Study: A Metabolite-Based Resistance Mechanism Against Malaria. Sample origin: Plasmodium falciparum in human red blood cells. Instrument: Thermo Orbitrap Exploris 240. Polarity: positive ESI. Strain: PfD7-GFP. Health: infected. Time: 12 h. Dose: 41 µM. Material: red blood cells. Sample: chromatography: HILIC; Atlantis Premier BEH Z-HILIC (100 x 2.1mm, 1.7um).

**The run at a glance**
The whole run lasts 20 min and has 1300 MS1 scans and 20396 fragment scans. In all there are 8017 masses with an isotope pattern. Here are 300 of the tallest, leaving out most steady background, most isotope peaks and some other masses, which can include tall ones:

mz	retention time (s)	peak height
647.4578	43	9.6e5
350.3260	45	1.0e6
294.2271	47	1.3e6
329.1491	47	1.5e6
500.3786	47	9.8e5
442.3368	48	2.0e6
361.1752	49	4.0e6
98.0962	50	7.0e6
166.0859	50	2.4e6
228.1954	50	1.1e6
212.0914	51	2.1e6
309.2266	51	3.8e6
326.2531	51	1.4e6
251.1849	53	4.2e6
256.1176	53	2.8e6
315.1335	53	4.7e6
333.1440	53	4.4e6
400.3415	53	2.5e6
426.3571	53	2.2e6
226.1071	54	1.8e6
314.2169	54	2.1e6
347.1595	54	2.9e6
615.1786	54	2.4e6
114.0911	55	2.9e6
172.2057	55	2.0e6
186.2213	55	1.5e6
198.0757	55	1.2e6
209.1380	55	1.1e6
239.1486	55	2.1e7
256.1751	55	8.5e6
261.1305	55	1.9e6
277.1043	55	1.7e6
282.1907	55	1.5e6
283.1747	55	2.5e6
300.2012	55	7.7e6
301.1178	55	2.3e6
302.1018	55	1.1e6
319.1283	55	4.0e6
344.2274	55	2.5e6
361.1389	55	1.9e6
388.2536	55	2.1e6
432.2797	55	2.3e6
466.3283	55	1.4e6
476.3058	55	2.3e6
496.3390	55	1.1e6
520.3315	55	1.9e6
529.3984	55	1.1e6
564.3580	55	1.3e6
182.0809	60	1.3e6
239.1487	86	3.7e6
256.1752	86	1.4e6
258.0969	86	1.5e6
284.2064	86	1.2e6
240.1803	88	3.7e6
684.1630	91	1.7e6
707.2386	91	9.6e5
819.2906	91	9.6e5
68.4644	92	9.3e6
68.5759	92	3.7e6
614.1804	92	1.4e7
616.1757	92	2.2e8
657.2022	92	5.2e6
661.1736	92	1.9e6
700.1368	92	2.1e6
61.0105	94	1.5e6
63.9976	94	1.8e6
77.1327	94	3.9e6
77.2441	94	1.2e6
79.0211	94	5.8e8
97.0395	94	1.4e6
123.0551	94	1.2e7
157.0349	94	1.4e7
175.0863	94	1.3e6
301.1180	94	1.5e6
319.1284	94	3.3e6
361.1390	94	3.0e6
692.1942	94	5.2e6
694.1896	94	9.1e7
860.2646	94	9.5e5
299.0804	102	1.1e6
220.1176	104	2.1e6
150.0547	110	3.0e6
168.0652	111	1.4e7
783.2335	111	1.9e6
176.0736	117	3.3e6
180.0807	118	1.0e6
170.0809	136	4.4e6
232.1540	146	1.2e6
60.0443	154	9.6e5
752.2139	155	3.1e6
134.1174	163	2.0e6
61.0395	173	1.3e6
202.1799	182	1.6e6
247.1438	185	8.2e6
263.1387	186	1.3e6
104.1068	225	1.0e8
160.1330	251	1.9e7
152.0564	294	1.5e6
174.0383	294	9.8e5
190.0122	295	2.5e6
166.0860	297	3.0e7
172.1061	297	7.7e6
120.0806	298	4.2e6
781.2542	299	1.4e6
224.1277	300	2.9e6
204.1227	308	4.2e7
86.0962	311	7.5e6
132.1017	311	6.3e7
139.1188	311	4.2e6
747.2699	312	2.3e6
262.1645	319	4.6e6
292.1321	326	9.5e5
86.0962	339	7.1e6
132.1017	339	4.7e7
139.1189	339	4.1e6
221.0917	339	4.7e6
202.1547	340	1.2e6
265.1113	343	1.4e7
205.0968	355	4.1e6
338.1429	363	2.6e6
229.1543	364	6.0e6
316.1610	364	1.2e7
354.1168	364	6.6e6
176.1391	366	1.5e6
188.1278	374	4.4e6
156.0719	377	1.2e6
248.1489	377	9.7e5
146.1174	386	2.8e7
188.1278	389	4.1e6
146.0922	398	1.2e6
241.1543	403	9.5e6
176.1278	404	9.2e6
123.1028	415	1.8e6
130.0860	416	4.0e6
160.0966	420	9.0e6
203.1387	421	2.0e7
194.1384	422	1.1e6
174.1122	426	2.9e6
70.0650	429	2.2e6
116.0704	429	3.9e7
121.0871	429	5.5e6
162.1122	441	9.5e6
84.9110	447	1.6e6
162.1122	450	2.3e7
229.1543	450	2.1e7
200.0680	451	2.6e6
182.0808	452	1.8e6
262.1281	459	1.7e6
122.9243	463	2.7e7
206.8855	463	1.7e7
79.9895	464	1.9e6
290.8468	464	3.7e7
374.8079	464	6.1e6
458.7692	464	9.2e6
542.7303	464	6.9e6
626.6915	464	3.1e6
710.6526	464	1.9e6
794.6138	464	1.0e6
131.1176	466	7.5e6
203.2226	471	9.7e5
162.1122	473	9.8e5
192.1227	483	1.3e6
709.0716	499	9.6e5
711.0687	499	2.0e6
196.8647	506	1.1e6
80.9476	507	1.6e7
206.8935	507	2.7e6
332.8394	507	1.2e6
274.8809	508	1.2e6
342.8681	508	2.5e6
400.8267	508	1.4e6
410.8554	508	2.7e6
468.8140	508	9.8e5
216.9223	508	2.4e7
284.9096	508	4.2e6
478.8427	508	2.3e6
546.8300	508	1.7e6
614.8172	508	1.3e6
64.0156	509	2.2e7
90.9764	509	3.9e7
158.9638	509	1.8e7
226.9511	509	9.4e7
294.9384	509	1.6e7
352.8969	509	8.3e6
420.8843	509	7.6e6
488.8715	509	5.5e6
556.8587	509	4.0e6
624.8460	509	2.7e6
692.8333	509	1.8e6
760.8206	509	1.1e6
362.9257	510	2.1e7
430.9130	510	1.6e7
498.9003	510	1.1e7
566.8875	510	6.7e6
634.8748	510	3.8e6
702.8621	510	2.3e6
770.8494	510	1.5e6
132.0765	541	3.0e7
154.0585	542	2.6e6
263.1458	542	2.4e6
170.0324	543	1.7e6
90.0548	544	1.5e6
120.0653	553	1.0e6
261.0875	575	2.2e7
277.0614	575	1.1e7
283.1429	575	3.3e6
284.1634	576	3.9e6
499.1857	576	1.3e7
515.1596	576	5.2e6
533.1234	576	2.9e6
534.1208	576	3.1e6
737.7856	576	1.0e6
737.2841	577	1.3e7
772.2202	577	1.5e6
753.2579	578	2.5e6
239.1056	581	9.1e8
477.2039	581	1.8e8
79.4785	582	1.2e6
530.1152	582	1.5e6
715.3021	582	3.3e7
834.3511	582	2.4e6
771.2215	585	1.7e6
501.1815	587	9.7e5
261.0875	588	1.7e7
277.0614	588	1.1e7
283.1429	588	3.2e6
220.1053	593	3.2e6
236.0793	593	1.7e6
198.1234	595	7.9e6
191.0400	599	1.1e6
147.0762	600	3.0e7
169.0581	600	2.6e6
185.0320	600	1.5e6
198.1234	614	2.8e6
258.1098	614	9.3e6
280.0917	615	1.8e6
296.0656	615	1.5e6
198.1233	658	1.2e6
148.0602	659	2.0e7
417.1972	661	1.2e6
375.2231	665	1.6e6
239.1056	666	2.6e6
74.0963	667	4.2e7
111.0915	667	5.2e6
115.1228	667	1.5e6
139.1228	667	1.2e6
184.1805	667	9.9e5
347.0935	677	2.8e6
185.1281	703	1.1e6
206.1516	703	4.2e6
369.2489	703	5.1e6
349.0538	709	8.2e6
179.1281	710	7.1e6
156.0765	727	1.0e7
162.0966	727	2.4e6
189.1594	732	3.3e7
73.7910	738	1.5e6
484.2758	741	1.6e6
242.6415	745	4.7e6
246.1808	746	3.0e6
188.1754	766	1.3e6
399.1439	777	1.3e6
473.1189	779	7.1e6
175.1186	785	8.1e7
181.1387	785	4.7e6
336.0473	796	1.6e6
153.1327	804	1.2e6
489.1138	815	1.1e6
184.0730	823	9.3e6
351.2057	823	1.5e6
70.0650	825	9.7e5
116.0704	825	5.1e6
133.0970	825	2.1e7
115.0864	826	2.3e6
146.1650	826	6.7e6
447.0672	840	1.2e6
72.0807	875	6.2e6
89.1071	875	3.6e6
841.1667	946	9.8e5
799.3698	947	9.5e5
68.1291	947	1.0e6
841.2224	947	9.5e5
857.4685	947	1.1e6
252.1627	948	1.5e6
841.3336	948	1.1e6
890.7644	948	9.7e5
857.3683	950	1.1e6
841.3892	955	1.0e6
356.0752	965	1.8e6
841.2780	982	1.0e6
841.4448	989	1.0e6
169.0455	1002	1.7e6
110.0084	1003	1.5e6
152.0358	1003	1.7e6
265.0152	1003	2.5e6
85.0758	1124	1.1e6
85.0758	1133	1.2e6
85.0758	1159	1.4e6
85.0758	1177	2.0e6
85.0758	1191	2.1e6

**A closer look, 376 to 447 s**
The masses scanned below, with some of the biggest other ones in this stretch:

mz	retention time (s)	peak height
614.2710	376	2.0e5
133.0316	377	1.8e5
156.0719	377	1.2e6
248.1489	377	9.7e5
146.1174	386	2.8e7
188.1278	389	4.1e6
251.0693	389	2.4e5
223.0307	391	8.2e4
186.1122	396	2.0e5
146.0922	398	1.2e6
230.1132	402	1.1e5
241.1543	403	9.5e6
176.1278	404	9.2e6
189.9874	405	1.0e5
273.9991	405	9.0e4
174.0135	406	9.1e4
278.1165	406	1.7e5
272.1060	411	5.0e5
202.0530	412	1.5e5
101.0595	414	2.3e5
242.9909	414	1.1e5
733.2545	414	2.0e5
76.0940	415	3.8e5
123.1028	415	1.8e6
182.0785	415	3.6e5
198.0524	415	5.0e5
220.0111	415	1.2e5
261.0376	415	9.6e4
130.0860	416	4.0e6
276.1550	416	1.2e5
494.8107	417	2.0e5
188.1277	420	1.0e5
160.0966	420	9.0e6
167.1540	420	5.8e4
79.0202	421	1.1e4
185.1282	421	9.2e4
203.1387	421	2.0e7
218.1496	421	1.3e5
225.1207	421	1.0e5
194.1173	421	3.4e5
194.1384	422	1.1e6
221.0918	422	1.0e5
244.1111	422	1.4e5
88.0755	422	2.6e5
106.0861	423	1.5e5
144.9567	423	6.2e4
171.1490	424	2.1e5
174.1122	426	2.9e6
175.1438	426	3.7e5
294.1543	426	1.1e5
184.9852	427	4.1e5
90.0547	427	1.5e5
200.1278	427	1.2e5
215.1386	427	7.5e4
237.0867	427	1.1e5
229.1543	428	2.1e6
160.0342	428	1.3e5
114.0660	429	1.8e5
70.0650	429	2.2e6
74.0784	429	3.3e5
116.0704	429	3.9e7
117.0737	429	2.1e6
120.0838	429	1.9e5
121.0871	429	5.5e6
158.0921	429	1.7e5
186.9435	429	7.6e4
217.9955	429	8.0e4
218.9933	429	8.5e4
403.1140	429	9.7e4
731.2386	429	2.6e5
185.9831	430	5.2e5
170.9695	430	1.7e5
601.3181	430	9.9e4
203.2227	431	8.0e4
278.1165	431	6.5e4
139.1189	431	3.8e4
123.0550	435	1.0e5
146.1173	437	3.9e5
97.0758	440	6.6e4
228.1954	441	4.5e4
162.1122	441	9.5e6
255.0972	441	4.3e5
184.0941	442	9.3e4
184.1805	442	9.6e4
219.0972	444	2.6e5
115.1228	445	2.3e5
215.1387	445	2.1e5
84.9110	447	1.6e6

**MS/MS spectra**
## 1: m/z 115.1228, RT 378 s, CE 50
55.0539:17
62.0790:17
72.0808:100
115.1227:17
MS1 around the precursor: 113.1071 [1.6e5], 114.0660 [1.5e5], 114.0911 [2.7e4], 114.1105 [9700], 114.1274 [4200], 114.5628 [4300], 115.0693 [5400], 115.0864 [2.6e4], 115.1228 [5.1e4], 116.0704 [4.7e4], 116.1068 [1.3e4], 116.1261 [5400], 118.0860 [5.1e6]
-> The ion is C6H15N2+.
Peak assignments:
55.0539 = C4H7+
72.0808 = C4H10N+
115.1227 = C6H15N2+ precursor
Structure candidates for C6H14N2 [M+H]+, most likely first:
0.10 1-ethylpiperazine, CCN1CCNCC1
0.90 none of these

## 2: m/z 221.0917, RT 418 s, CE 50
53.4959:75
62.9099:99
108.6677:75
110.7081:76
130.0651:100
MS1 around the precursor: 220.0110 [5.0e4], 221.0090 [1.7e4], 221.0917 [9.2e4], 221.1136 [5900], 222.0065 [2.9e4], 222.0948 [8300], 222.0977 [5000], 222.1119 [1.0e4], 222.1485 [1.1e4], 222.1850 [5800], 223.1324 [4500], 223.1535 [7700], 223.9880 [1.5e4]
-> The ion is C11H13N2O3+. This scan alone may not settle the call. Some main peaks are unassigned, so the spectrum may be mixed.

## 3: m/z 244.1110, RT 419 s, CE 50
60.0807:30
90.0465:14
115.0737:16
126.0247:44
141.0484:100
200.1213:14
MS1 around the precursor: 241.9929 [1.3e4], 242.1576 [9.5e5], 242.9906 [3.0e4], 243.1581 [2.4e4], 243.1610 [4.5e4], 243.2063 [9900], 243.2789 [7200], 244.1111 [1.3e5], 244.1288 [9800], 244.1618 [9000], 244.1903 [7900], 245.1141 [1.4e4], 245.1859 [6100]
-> [M+H]+ of C10H17N3O2S, probably S-methyl-ergothioneine, CSc1ncc(CC(C(=O)[O-])[N+](C)(C)C)[nH]1.
Peak assignments:
60.0807 = C3H10N+ protonated trimethylamine
90.0465 = C7H6+•
126.0247 = C5H6N2S+•
141.0484 = C6H9N2S+
200.1213 = C9H18N3S+
Structure candidates for C10H17N3O2S [M+H]+, most likely first:
0.80 S-methyl-ergothioneine, CSc1ncc(CC(C(=O)[O-])[N+](C)(C)C)[nH]1
0.20 none of these

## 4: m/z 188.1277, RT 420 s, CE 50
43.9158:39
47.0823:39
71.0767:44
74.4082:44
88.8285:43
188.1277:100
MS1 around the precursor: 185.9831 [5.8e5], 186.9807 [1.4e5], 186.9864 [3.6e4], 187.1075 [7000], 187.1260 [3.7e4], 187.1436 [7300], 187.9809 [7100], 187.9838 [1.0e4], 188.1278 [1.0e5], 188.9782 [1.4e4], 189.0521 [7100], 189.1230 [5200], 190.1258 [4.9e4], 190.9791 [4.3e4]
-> The ion is C9H18NO3+. This scan alone may not settle the call. Some main peaks are unassigned, so the spectrum may be mixed.

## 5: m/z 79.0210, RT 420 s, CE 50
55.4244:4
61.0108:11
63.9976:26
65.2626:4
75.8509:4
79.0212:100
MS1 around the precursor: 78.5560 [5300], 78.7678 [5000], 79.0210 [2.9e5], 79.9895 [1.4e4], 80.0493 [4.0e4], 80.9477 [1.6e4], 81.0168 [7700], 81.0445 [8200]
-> Best structure, with high confidence: Dimethyl sulfoxide, C[S+](C)[O-] (C2H6OS, [M+H]+).
Peak assignments:
61.0108 = C2H5S+
79.0212 = C2H7OS+ precursor
Structure candidates for C2H6OS [M+H]+, most likely first:
0.90 Dimethyl sulfoxide, C[S+](C)[O-]
0.10 none of these

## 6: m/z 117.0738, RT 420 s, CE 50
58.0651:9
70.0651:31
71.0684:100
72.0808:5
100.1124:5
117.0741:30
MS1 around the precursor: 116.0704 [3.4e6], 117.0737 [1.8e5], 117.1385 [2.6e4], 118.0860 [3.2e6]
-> The ion is C5H10NO2+. The selected precursor is its M+1 isotope peak.

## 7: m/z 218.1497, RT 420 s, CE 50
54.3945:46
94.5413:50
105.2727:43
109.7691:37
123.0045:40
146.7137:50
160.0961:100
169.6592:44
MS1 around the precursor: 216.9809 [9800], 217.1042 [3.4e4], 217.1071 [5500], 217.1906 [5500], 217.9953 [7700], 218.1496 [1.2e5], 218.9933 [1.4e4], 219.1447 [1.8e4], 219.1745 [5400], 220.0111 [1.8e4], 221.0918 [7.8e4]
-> Best ion formula, uncertain: C9H20N3O3+. This scan alone may not settle the call. Some main peaks are unassigned, so the spectrum may be mixed.

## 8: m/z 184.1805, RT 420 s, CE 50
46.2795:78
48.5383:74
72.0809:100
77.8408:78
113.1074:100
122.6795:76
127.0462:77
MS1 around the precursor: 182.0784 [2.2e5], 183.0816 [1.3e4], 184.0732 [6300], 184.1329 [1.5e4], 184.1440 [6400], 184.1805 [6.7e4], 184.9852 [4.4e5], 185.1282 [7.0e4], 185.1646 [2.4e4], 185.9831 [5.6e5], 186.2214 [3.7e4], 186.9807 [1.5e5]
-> Likely formula C10H21N3 ([M+H]+, ion C10H22N3+). Some main peaks are unassigned, so the spectrum may be mixed.

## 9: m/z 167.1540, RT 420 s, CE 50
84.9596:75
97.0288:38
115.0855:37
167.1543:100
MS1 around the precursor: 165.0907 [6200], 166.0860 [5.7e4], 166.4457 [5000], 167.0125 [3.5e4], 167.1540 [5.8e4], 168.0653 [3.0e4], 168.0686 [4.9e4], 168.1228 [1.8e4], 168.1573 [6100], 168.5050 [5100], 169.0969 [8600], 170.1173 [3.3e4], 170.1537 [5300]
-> Best ion formula, uncertain: C10H19N2+. Some main peaks are unassigned, so the spectrum may be mixed.

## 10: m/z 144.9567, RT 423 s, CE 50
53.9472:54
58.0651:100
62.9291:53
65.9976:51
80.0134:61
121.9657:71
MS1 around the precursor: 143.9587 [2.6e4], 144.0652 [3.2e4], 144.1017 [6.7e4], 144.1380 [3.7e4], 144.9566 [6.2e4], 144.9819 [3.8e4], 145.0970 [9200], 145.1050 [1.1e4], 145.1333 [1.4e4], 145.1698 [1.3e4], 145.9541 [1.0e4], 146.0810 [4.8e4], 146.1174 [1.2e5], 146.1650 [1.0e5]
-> Likely inorganic or metal-containing ion. This scan alone may not settle the call. The spectrum may be mixed.

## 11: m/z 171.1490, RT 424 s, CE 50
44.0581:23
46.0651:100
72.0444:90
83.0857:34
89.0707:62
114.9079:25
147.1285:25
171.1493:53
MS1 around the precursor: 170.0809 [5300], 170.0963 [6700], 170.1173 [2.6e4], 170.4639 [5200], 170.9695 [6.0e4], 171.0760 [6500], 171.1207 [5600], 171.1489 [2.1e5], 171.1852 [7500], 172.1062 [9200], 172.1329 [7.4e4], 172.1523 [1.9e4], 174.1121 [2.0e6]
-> [M+H]+ of C9H18N2O, probably 3-Cyclohexyl-1,1-dimethylurea, CN(C)C(=O)NC1CCCCC1. Class: Organic carbonic acids and derivatives.
Peak assignments:
46.0651 = C2H8N+
72.0444 = C3H6NO+
83.0857 = C6H11+
89.0707 = C3H9N2O+
171.1493 = C9H19N2O+ precursor
Structure candidates for C9H18N2O [M+H]+, most likely first:
0.89 3-Cyclohexyl-1,1-dimethylurea, CN(C)C(=O)NC1CCCCC1
0.11 none of these

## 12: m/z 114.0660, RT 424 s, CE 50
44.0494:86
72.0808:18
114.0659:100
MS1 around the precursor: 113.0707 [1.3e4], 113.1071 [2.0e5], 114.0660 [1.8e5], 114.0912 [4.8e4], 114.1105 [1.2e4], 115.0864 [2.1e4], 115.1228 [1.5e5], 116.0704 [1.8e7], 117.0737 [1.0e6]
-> [M+H]+ of C4H7N3O, probably Creatinine, CN1CC(=O)NC1=N. Class: Carboxylic acids and derivatives.
Peak assignments:
44.0494 = C2H6N+
114.0659 = C4H8N3O+ precursor
Structure candidates for C4H7N3O [M+H]+, most likely first:
0.86 Creatinine, CN1CC(=O)NC1=N
0.14 none of these

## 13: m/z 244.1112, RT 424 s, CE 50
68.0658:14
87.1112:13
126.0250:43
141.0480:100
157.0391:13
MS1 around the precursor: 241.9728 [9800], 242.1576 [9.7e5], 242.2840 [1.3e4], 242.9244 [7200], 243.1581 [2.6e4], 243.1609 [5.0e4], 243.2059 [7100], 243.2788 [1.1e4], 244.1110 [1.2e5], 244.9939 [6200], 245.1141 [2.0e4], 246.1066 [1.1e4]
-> Likely formula C10H17N3O2S ([M+H]+, ion C10H18N3O2S+).
Peak assignments:
126.0250 = C5H6N2S+•
141.0480 = C6H9N2S+
Structure candidates for C10H17N3O2S [M+H]+, most likely first:
0.48 S-methyl-ergothioneine, CSc1ncc(CC(C(=O)[O-])[N+](C)(C)C)[nH]1
0.52 none of these

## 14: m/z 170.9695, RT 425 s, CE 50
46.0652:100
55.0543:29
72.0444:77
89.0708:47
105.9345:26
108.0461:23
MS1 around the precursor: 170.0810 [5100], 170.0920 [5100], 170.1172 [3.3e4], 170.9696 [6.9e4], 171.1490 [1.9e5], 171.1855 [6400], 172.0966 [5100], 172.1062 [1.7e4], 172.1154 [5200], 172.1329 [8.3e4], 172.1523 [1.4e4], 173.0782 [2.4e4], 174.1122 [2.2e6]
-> No confident match or formula. The spectrum may be mixed.

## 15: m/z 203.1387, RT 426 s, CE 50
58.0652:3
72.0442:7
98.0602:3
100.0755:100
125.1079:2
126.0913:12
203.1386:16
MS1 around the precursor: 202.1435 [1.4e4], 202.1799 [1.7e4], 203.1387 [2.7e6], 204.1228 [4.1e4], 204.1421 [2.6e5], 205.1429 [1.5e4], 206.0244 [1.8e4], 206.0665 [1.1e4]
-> [M+H]+ of C9H18N2O3; best candidate, uncertain: N-Acetylisoputreanine, CC(=O)NCCCNCCCC(=O)O.
Peak assignments:
72.0442 = C3H6NO+
100.0755 = C5H10NO+
126.0913 = C7H12NO+
203.1386 = C9H19N2O3+ precursor
Structure candidates for C9H18N2O3 [M+H]+, most likely first:
0.68 N-Acetylisoputreanine, CC(=O)NCCCNCCCC(=O)O
0.32 none of these

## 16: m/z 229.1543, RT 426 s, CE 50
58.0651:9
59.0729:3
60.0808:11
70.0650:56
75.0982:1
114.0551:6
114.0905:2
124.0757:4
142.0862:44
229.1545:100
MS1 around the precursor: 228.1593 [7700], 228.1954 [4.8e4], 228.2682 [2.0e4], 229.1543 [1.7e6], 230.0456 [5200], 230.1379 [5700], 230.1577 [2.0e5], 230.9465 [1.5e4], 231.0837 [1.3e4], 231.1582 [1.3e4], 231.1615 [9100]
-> [M]+ of C11H21N2O3; best candidate, uncertain: Tmap, CC(C(=O)N1CCCC1C(=O)[O-])[N+](C)(C)C. Class: Carboxylic acids and derivatives.
Peak assignments:
58.0651 = C3H8N+
60.0808 = C3H10N+
70.0650 = C4H8N+
114.0551 = C5H8NO2+
124.0757 = C7H10NO+
142.0862 = C7H12NO2+
229.1545 = C11H21N2O3+ precursor
Structure candidates for C11H20N2O3 [M]+, most likely first:
0.70 Tmap, CC(C(=O)N1CCCC1C(=O)[O-])[N+](C)(C)C
0.30 none of these

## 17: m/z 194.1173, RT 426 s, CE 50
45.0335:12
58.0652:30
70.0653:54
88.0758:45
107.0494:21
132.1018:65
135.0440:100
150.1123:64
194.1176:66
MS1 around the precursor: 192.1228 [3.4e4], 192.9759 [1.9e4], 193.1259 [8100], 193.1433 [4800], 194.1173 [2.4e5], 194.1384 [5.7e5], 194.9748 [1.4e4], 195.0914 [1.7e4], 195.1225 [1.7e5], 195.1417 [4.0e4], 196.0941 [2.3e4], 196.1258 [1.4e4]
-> Precursor loses C3H9N to 135.0440. The spectrum may be mixed.

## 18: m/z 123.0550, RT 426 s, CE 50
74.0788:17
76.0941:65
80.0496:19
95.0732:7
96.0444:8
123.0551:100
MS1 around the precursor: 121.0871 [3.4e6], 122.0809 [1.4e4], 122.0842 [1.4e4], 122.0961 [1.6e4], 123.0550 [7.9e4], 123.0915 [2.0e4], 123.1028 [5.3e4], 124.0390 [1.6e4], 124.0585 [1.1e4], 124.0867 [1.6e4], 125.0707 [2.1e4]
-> Best ion formula, uncertain: C6H7N2O+. Possibly formed in the source.

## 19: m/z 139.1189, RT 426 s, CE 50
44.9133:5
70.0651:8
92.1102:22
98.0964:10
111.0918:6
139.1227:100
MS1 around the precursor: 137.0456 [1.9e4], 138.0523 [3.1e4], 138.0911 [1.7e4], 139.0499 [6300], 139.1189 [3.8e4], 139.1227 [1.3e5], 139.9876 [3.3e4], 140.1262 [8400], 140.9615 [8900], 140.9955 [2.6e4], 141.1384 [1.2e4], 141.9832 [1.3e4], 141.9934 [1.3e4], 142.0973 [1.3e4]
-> Unknown. The spectrum may be mixed.

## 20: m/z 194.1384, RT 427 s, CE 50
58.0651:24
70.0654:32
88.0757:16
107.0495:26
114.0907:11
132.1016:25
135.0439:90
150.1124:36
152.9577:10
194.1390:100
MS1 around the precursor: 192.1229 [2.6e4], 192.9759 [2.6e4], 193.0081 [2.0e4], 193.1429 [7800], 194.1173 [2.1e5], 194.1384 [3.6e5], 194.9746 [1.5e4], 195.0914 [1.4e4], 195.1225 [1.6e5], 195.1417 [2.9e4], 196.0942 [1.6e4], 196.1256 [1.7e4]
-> The ion is C8H20NO4+.
Peak assignments:
58.0651 = C3H8N+
70.0654 = C4H8N+
88.0757 = C4H10NO+
114.0907 = C6H12NO+
132.1016 = C6H14NO2+
150.1124 = C6H16NO3+
194.1390 = C8H20NO4+ precursor

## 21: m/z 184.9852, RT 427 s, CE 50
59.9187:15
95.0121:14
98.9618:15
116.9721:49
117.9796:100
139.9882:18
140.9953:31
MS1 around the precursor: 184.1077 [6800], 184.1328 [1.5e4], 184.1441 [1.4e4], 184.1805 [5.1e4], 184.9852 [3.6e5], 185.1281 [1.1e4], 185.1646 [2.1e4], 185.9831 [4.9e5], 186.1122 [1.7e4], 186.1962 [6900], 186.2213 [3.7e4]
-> Likely inorganic or metal-containing ion.

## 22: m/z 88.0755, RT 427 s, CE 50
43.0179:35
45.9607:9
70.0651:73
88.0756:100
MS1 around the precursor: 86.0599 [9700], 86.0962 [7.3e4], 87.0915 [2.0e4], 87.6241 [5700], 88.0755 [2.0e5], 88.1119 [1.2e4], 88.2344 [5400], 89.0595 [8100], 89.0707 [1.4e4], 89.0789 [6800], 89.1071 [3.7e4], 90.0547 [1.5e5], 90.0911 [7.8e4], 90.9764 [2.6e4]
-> Likely formula C4H9NO ([M+H]+, ion C4H10NO+).
Peak assignments:
43.0179 = C2H3O+
70.0651 = C4H8N+
88.0756 = C4H10NO+ precursor
Structure candidates for C4H9NO [M+H]+, most likely first:
0.10 3-aminobut-3-en-2-ol, C=C(N)C(C)O
0.05 2-(1-Aziridinyl)ethanol, OCCN1CC1
0.03 (1-methylaziridin-2-yl)methanol, CN1CC1CO
0.82 none of these

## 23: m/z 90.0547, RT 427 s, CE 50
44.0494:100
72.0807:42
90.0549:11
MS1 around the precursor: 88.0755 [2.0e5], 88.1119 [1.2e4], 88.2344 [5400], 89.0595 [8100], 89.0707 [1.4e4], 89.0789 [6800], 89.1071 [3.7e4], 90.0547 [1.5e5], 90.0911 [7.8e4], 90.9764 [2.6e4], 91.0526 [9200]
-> [M+H]+ of C3H7NO2; best candidate, uncertain: Alanine, CC(N)C(=O)O. Class: Carboxylic acids and derivatives.
Peak assignments:
44.0494 = C2H6N+
90.0549 = C3H8NO2+ precursor
Structure candidates for C3H7NO2 [M+H]+, most likely first:
0.51 Alanine, CC(N)C(=O)O
0.13 Sarcosine, CNCC(=O)O
0.36 none of these

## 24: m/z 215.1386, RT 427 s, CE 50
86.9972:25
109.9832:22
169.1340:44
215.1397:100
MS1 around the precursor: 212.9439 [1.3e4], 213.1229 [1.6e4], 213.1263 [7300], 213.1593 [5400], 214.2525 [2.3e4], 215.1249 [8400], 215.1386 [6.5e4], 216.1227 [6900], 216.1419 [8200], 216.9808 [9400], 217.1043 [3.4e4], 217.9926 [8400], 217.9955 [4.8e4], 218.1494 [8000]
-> Best ion formula, uncertain: C10H19N2O3+.

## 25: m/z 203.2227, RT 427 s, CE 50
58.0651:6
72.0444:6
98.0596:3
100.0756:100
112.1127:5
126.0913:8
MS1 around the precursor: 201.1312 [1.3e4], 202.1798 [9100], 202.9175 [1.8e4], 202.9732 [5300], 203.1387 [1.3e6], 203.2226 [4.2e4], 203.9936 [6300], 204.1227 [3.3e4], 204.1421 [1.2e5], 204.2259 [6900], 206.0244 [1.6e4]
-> Best ion formula, uncertain: C10H27N4+. The spectrum may be mixed.

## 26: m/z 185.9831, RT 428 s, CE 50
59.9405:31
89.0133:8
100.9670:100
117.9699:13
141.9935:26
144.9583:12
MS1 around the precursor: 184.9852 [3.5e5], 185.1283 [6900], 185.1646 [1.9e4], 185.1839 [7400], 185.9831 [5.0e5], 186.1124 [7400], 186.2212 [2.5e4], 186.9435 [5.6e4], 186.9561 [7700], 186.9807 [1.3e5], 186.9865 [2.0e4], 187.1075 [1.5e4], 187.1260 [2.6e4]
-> Likely inorganic or metal-containing ion.

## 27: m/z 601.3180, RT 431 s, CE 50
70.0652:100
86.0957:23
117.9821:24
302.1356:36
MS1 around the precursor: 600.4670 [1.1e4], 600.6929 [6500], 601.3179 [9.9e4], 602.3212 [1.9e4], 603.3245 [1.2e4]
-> The ion is C26H45N6O10+. This scan alone may not settle the call.
Peak assignments:
70.0652 = C4H8N+
86.0957 = C5H12N+
302.1356 = C14H22O7+•

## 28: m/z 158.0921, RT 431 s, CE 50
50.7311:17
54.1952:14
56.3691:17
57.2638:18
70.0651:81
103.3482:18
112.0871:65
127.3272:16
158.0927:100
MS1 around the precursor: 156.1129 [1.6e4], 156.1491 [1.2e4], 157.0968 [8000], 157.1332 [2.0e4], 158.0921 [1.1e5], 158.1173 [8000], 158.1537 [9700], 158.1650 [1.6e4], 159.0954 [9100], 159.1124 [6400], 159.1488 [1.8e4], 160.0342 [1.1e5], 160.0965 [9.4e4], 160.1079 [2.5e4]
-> Likely formula C6H11N3O2 ([M+H]+, ion C6H12N3O2+).
Peak assignments:
70.0651 = C4H8N+
112.0871 = C5H10N3+
158.0927 = C6H12N3O2+ precursor

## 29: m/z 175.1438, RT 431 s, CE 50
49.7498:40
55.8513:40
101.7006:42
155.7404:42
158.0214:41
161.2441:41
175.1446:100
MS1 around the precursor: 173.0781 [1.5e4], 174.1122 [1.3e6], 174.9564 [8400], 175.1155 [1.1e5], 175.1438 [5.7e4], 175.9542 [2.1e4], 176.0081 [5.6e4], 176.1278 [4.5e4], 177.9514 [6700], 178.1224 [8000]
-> The ion is C8H19N2O2+. This scan alone may not settle the call. The spectrum may be mixed.

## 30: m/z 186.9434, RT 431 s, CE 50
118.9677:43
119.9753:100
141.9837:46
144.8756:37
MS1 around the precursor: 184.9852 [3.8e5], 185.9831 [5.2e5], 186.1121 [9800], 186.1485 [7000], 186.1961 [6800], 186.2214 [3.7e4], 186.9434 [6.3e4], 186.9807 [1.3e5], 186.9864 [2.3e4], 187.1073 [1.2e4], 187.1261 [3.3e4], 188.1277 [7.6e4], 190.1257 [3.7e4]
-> Likely inorganic or metal-containing ion. The spectrum may be mixed.

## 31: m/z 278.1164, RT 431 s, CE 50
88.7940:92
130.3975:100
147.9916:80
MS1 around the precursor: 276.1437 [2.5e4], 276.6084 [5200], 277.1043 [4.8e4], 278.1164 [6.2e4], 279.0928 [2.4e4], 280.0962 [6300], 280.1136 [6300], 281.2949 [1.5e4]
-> Best ion formula, uncertain: C10H20N3O4S+. This scan alone may not settle the call. Some main peaks are unassigned, so the spectrum may be mixed.

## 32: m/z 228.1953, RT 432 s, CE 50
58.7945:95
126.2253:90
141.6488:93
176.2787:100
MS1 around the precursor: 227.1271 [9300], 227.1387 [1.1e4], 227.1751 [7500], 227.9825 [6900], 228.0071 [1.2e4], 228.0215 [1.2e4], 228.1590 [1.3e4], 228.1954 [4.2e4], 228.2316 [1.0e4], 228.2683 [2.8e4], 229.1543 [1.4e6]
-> The ion is C13H26NO2+. This scan alone may not settle the call. Some main peaks are unassigned, so the spectrum may be mixed. The spectrum may be mixed.

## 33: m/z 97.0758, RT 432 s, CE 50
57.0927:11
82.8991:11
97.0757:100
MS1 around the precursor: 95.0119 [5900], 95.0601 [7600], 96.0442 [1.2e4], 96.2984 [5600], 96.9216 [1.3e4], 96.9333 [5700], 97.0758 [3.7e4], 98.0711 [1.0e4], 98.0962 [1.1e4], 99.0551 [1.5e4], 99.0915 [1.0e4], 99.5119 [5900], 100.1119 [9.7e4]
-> The ion is C5H9N2+. This scan alone may not settle the call.

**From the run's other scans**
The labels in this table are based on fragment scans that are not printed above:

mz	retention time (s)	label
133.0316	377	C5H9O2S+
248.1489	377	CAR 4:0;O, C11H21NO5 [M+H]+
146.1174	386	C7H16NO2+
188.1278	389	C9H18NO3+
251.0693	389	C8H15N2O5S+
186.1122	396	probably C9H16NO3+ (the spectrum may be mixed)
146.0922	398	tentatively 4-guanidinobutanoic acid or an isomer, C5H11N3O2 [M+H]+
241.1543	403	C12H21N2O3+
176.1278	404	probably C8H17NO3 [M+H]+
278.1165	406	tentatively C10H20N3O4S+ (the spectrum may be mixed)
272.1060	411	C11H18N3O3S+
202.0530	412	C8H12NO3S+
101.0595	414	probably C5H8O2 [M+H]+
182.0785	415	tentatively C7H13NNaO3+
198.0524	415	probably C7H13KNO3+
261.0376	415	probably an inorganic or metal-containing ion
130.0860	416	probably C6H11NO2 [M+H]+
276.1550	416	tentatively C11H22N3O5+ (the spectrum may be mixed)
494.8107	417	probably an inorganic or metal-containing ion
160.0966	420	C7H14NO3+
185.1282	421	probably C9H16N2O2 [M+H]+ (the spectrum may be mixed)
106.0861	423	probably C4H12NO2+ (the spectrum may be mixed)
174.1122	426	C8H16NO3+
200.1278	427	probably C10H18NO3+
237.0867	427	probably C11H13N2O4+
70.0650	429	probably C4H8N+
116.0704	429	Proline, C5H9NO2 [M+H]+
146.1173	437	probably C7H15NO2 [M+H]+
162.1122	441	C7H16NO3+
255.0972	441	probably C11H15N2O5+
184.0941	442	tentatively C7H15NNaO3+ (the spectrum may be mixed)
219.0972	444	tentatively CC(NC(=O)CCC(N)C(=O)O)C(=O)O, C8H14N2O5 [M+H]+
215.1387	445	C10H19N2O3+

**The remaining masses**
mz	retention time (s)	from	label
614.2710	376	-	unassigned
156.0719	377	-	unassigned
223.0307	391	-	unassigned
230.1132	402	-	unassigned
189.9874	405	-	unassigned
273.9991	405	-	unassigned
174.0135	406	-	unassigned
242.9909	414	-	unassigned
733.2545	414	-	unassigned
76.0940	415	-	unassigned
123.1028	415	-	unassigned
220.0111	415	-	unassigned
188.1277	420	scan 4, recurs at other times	probably C9H18NO3+ (the spectrum may be mixed) (perhaps background, or a peak's tail)
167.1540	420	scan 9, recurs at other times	tentatively C10H19N2+ (the spectrum may be mixed) (perhaps background, or a peak's tail)
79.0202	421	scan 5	Dimethyl sulfoxide, C2H6OS [M+H]+, usually a lab contaminant
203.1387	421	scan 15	tentatively N-Acetylisoputreanine, C9H18N2O3 [M+H]+
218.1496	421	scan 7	tentatively C9H20N3O3+ (the spectrum may be mixed)
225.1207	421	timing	probably [M+Na]+ of the molecule that gives 203.1387 (tentatively N-Acetylisoputreanine)
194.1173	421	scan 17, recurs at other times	unassigned (perhaps background, or a peak's tail)
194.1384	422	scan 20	C8H20NO4+
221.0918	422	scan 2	probably C11H13N2O3+ (the spectrum may be mixed)
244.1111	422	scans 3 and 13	likely S-methyl-ergothioneine, C10H17N3O2S [M+H]+
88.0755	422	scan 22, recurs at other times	probably C4H9NO [M+H]+ (perhaps background, or a peak's tail)
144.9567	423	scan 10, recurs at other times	probably an inorganic or metal-containing ion (perhaps background, or a peak's tail)
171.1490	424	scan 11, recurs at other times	likely 3-Cyclohexyl-1,1-dimethylurea, C9H18N2O [M+H]+ (perhaps background, or a peak's tail)
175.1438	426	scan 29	probably C8H19N2O2+ (the spectrum may be mixed)
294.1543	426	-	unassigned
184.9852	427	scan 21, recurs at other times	probably an inorganic or metal-containing ion (perhaps background, or a peak's tail)
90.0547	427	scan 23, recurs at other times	tentatively Alanine, C3H7NO2 [M+H]+ (perhaps background, or a peak's tail)
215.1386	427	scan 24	tentatively C10H19N2O3+
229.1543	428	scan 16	tentatively Tmap, C11H21N2O3 [M]+
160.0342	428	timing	probably [M+2Na-H]+ of the molecule that gives 116.0704 (Proline)
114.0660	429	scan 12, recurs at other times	likely Creatinine, C4H7N3O [M+H]+ (perhaps background, or a peak's tail)
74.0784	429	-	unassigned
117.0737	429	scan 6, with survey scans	probably an isotope peak of 116.0704
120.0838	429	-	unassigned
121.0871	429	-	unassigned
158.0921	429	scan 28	probably C6H11N3O2 [M+H]+
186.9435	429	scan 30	probably an inorganic or metal-containing ion
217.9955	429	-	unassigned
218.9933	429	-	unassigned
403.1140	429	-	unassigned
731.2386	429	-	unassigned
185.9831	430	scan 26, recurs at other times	probably an inorganic or metal-containing ion (perhaps background, or a peak's tail)
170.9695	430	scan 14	unassigned
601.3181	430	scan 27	probably C26H45N6O10+
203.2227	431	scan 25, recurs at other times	tentatively C10H27N4+ (the spectrum may be mixed) (perhaps background, or a peak's tail)
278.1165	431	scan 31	tentatively C10H20N3O4S+ (the spectrum may be mixed)
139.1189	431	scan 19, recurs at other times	unassigned (perhaps background, or a peak's tail)
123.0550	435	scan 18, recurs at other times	tentatively C6H7N2O+ (perhaps background, or a peak's tail)
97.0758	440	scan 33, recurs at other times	probably C5H9N2+ (perhaps background, or a peak's tail)
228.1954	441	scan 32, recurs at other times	probably C13H26NO2+ (the spectrum may be mixed) (perhaps background, or a peak's tail)
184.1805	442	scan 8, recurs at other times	probably C10H21N3 [M+H]+ (the spectrum may be mixed) (perhaps background, or a peak's tail)
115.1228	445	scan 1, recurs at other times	C6H15N2+ (perhaps background, or a peak's tail)
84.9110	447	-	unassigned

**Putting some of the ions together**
- At 421 s, 2 masses probably come from one molecule, tentatively N-Acetylisoputreanine (C9H18N2O3): 203.1387 [M+H]+ and 225.1207 [M+Na]+.
- At 429 s, 2 masses probably come from one molecule, Proline (C5H9NO2): 116.0704 [M+H]+ and 160.0342 [M+2Na-H]+.